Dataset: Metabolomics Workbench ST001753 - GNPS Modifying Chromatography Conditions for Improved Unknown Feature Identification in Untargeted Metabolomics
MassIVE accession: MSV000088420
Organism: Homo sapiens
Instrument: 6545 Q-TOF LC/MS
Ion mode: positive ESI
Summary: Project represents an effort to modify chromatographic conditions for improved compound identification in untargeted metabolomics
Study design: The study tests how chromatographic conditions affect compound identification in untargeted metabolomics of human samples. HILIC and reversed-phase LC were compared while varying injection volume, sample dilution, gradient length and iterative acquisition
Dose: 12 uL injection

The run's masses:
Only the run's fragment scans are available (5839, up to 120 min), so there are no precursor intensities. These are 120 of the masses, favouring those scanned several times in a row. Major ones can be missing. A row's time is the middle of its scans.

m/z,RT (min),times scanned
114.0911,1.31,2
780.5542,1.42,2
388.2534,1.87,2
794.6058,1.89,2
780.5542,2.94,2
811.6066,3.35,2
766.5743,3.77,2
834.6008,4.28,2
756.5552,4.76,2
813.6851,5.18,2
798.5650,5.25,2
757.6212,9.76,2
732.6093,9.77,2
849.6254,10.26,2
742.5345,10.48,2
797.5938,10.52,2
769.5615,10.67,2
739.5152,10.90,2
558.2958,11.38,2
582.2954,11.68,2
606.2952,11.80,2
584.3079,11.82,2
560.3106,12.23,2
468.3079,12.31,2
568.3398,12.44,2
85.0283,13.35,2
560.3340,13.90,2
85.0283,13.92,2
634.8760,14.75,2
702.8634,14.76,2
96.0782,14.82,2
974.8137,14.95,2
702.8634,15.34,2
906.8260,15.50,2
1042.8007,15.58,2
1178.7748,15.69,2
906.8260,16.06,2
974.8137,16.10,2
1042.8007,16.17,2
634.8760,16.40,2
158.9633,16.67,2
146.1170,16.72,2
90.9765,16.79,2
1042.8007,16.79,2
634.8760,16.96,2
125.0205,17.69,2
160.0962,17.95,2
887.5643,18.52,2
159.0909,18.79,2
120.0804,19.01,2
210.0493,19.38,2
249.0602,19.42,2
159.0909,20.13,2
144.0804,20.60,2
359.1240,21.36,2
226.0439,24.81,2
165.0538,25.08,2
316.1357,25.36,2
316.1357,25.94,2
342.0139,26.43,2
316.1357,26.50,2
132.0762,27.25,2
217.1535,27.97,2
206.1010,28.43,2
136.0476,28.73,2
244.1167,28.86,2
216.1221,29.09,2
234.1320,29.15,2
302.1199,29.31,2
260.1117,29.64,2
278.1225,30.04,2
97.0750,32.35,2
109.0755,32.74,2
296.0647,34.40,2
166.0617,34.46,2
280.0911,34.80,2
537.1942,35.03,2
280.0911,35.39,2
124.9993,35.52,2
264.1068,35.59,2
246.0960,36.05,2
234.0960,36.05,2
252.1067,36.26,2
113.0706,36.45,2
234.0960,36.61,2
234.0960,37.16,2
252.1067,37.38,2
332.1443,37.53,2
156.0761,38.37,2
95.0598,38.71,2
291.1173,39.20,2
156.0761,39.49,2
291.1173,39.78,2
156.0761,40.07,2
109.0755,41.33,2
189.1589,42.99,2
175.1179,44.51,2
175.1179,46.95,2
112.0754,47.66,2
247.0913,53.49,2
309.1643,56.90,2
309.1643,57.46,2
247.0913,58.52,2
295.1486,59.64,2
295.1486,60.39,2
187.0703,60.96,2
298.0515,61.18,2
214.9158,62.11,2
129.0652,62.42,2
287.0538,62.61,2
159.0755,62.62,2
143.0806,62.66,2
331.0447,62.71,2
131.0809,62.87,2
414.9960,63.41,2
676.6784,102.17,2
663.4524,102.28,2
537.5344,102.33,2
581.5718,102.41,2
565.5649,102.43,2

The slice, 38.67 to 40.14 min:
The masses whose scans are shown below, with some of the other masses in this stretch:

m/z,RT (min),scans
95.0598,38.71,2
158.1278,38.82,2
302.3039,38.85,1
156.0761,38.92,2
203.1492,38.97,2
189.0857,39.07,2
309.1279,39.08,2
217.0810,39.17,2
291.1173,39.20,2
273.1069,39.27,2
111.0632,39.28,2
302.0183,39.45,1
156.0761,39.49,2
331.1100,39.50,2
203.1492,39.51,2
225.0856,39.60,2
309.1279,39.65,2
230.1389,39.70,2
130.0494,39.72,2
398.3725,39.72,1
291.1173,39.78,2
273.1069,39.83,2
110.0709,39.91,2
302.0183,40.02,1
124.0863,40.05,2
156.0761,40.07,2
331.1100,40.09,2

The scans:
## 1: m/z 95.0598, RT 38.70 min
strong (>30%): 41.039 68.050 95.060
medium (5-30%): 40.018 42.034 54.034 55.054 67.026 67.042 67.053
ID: Likely formula C5H6N2 ([M+H]+, ion C5H7N2+). (p = 0.99)

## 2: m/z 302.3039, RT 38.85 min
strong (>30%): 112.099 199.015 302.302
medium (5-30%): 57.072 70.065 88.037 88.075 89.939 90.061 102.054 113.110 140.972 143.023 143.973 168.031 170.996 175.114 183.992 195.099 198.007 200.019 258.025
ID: Best ion formula, uncertain: C18H40NO2+.

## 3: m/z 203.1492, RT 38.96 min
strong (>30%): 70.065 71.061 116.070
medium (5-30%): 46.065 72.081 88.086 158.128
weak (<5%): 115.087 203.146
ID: Likely formula C8H18N4O2 ([M+H]+, ion C8H19N4O2+). (p = 0.99) Likely class: Carboxylic acids and derivatives.

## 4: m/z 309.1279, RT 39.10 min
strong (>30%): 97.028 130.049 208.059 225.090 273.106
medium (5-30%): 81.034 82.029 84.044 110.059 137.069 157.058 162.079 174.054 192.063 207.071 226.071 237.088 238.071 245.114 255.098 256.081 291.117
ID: Likely formula C11H20N2O8 ([M+H]+, ion C11H21N2O8+). (p = 0.95).
Structure candidates for C11H20N2O8 [M+H]+, most likely first: NC(=O)CCC(NCC(=O)C(O)C(O)C(O)CO)C(=O)O 0.45; NC(=O)CCC(NC(C=O)C(O)C(O)C(O)CO)C(=O)O (in silico) 0.03; none of these 0.52

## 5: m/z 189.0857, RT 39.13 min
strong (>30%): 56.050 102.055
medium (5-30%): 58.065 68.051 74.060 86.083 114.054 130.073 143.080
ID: Likely formula C7H12N2O4 ([M+H]+, ion C7H13N2O4+). (p = 0.84).
Structure candidates for C7H12N2O4 [M+H]+, most likely first: 2-[3-(carboxymethyl)imidazolidin-1-yl]acetic acid, O=C(O)CN1CCN(CC(=O)O)C1 0.36; none of these 0.64

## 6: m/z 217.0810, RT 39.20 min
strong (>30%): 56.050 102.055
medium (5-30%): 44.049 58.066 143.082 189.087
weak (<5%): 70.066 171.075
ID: Likely formula C8H12N2O5 ([M+H]+, ion C8H13N2O5+). (p = 0.96).
Structure candidates, most likely first: 2-[4-(carboxymethyl)-3-oxopiperazin-1-yl]acetic acid, O=C(O)CN1CCN(CC(=O)O)C(=O)C1 as [M+H]+ 0.39; Ethylenediaminetriacetic acid, O=C(O)CNCCN(CC(=O)O)CC(=O)O as [M+H-H2O]+ 0.10; none of these 0.51

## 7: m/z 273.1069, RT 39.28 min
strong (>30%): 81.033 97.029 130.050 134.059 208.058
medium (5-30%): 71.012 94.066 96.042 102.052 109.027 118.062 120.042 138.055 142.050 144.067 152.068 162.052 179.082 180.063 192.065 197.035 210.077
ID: Best ion formula, uncertain: C11H17N2O6+. This scan alone may not settle the call. (p = 0.84)

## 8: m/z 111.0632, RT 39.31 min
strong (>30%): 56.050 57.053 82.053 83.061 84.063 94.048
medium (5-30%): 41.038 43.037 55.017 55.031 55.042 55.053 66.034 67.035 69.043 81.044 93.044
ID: Unknown.

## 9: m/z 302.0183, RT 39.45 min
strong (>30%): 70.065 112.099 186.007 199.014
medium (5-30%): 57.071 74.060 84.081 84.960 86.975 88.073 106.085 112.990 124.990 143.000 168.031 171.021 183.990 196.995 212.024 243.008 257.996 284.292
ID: Fragments with one fitting formula: 84.081 C5H10N+, 74.060 C3H8NO+, 70.065 C4H8N+, 57.071 C4H9+. Commonly read as 70.065 (proline immonium), though other structures fit.

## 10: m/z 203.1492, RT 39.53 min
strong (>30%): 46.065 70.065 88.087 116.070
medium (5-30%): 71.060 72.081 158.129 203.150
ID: Likely formula C8H18N4O2 ([M+H]+, ion C8H19N4O2+). (p = 0.99) Likely class: Carboxylic acids and derivatives.

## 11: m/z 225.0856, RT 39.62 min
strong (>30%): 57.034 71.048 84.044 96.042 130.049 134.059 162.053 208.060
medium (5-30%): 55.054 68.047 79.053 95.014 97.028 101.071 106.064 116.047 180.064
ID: Likely formula C10H12N2O4 ([M+H]+, ion C10H13N2O4+). (p = 0.92). Likely class: Carboxylic acids and derivatives.
Structure candidates for C10H12N2O4 [M+H]+, most likely first: NC(=O)CCC(N=Cc1ccco1)C(=O)O (in silico) 0.19; none of these 0.81

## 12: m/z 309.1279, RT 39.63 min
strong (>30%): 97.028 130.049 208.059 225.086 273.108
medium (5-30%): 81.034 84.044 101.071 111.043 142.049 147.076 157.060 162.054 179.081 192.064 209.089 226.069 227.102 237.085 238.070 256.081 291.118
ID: Likely formula C11H20N2O8 ([M+H]+, ion C11H21N2O8+). (p = 0.99). Likely class: Carboxylic acids and derivatives.
Structure candidates for C11H20N2O8 [M+H]+, most likely first: NC(=O)CCC(NCC(=O)C(O)C(O)C(O)CO)C(=O)O 0.45; NC(=O)CCC(NC(C=O)C(O)C(O)C(O)CO)C(=O)O (in silico) 0.03; none of these 0.52

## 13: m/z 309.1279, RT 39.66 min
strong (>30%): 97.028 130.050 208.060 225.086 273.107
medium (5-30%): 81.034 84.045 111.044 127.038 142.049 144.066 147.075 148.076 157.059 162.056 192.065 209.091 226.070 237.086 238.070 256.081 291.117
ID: Likely formula C11H20N2O8 ([M+H]+, ion C11H21N2O8+). (p = 0.99). Likely class: Carboxylic acids and derivatives.
Structure candidates for C11H20N2O8 [M+H]+, most likely first: NC(=O)CCC(NCC(=O)C(O)C(O)C(O)CO)C(=O)O 0.45; NC(=O)CCC(NC(C=O)C(O)C(O)C(O)CO)C(=O)O (in silico) 0.03; none of these 0.52

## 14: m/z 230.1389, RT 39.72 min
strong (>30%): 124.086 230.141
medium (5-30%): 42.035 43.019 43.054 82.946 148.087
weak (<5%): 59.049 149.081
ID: Composition C12H16N5+; not identified further. (p = 0.94)

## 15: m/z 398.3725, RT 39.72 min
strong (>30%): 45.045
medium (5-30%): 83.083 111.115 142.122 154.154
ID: Tentative formulas, best first: C23H48N3O2+, score 0.31.

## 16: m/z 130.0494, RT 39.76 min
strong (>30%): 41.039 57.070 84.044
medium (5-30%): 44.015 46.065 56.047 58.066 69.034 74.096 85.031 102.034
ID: Composition C5H8NO3+; not identified further. (p = 1.00).
Structure candidates for C5H7NO3 [M+H]+, most likely first: [(2R)-5-oxopyrrolidin-2-yl] formate, O=COC1CCC(=O)N1 0.05; Pyroglutamic acid, O=C1CCC(C(=O)O)N1 0.05; none of these 0.90

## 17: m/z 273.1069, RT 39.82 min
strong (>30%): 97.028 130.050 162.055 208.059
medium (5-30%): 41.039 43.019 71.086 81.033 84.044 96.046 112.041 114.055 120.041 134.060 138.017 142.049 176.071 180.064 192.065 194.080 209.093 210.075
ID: Composition C11H17N2O6+; not identified further. (p = 0.99)

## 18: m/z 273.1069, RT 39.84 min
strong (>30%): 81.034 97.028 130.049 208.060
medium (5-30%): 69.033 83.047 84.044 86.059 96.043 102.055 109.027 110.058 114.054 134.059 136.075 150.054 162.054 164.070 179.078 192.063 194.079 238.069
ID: Composition C11H17N2O6+; not identified further. (p = 0.99)

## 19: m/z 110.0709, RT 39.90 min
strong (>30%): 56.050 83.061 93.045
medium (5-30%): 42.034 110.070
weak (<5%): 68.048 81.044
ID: Likely formula C5H7N3 ([M+H]+, ion C5H8N3+). (p = 0.89).
Structure candidates for C5H7N3 [M+H]+, most likely first: 2-(1H-imidazol-5-yl)ethenamine, NC=Cc1cnc[nH]1 0.07; 3,4-diaminopyridine, N=c1cc[nH]cc1N 0.04; none of these 0.89

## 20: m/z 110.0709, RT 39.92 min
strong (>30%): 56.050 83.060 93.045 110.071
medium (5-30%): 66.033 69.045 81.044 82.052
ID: Likely formula C5H7N3 ([M+H]+, ion C5H8N3+). (p = 0.89).
Structure candidates for C5H7N3 [M+H]+, most likely first: 2-(1H-imidazol-5-yl)ethenamine, NC=Cc1cnc[nH]1 0.07; 3,4-diaminopyridine, N=c1cc[nH]cc1N 0.04; none of these 0.89

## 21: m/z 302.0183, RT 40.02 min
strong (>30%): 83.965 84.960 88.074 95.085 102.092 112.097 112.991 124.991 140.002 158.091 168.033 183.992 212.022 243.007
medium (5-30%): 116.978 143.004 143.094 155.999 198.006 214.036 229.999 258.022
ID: Fragments with one fitting formula: 95.085 C7H11+.

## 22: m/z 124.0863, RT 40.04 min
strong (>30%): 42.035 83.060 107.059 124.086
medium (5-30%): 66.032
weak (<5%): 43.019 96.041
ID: Composition C6H10N3+; not identified further. (p = 1.00)

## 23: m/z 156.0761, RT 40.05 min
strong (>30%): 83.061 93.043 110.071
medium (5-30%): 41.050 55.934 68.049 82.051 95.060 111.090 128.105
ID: histidine, C6H9N3O2, [M+H]+, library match (level 2). SMILES n1c[nH]c(CC(N)C(=O)O)c1

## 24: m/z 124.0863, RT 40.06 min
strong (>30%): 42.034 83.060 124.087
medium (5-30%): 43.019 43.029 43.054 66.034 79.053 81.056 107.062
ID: Composition C6H10N3+; not identified further. (p = 1.00)

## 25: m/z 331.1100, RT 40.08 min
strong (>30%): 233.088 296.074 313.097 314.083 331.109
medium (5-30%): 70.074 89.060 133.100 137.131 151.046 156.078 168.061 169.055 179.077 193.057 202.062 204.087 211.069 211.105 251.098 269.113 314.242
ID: Mass differences fit NH3 to 314.083, H2O + NH3 to 296.074, C6H12O6 to 151.046. Best ion formula, uncertain: C11H20N2NaO8+. (p = 0.61)

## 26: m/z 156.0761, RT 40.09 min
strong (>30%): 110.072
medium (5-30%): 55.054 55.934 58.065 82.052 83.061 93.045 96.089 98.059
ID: [M+H]+ of C6H9N3O2. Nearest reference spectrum histidine, NC(Cc1cnc[nH]1)C(=O)O; the fit is partial, so an isomer is as likely.

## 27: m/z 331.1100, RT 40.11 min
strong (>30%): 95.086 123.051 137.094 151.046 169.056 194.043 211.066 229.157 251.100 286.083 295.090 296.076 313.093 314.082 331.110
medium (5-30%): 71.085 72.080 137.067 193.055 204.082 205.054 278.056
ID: Likely formula C11H20N2O8 ([M+Na]+, ion C11H20N2NaO8+). This ion alone may not settle the call. (p = 0.93)

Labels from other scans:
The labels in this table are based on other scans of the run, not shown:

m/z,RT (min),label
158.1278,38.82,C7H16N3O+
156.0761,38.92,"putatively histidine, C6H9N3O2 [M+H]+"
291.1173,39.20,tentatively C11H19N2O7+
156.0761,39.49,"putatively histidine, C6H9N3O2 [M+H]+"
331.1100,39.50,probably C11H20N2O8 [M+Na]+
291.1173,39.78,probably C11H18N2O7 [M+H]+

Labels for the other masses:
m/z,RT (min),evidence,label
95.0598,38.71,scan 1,probably C5H6N2 [M+H]+
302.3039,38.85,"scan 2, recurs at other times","tentatively C18H40NO2+ (perhaps background, or a peak's tail)"
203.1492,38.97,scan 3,probably C8H18N4O2 [M+H]+
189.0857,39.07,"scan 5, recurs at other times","probably C7H12N2O4 [M+H]+ (perhaps background, or a peak's tail)"
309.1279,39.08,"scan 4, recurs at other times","probably C11H20N2O8 [M+H]+ (perhaps background, or a peak's tail)"
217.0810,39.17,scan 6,probably C8H12N2O5 [M+H]+
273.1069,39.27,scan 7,tentatively C11H17N2O6+
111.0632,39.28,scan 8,unknown
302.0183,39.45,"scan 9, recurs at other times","unknown (perhaps background, or a peak's tail)"
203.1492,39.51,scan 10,probably C8H18N4O2 [M+H]+
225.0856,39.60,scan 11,probably C10H12N2O4 [M+H]+
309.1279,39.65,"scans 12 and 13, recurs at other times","probably C11H20N2O8 [M+H]+ (perhaps background, or a peak's tail)"
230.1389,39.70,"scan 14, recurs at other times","C12H16N5+ (perhaps background, or a peak's tail)"
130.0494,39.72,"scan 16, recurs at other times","C5H8NO3+ (perhaps background, or a peak's tail)"
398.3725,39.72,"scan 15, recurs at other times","unknown (perhaps background, or a peak's tail)"
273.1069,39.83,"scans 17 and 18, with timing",probably [M+H-H2O]+ of the molecule that gives 291.1173 (C11H18N2O7)
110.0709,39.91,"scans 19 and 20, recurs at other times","probably C5H7N3 [M+H]+ (perhaps background, or a peak's tail)"
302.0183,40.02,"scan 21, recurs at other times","unknown (perhaps background, or a peak's tail)"
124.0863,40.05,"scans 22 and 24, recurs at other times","C6H10N3+ (perhaps background, or a peak's tail)"
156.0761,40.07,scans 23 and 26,"putatively histidine, C6H9N3O2 [M+H]+"
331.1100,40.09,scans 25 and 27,probably C11H20N2O8 [M+Na]+

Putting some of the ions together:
- At 39.78 min, 2 masses probably come from one molecule, C11H18N2O7: 291.1173 [M+H]+ and 273.1069 [M+H-H2O]+.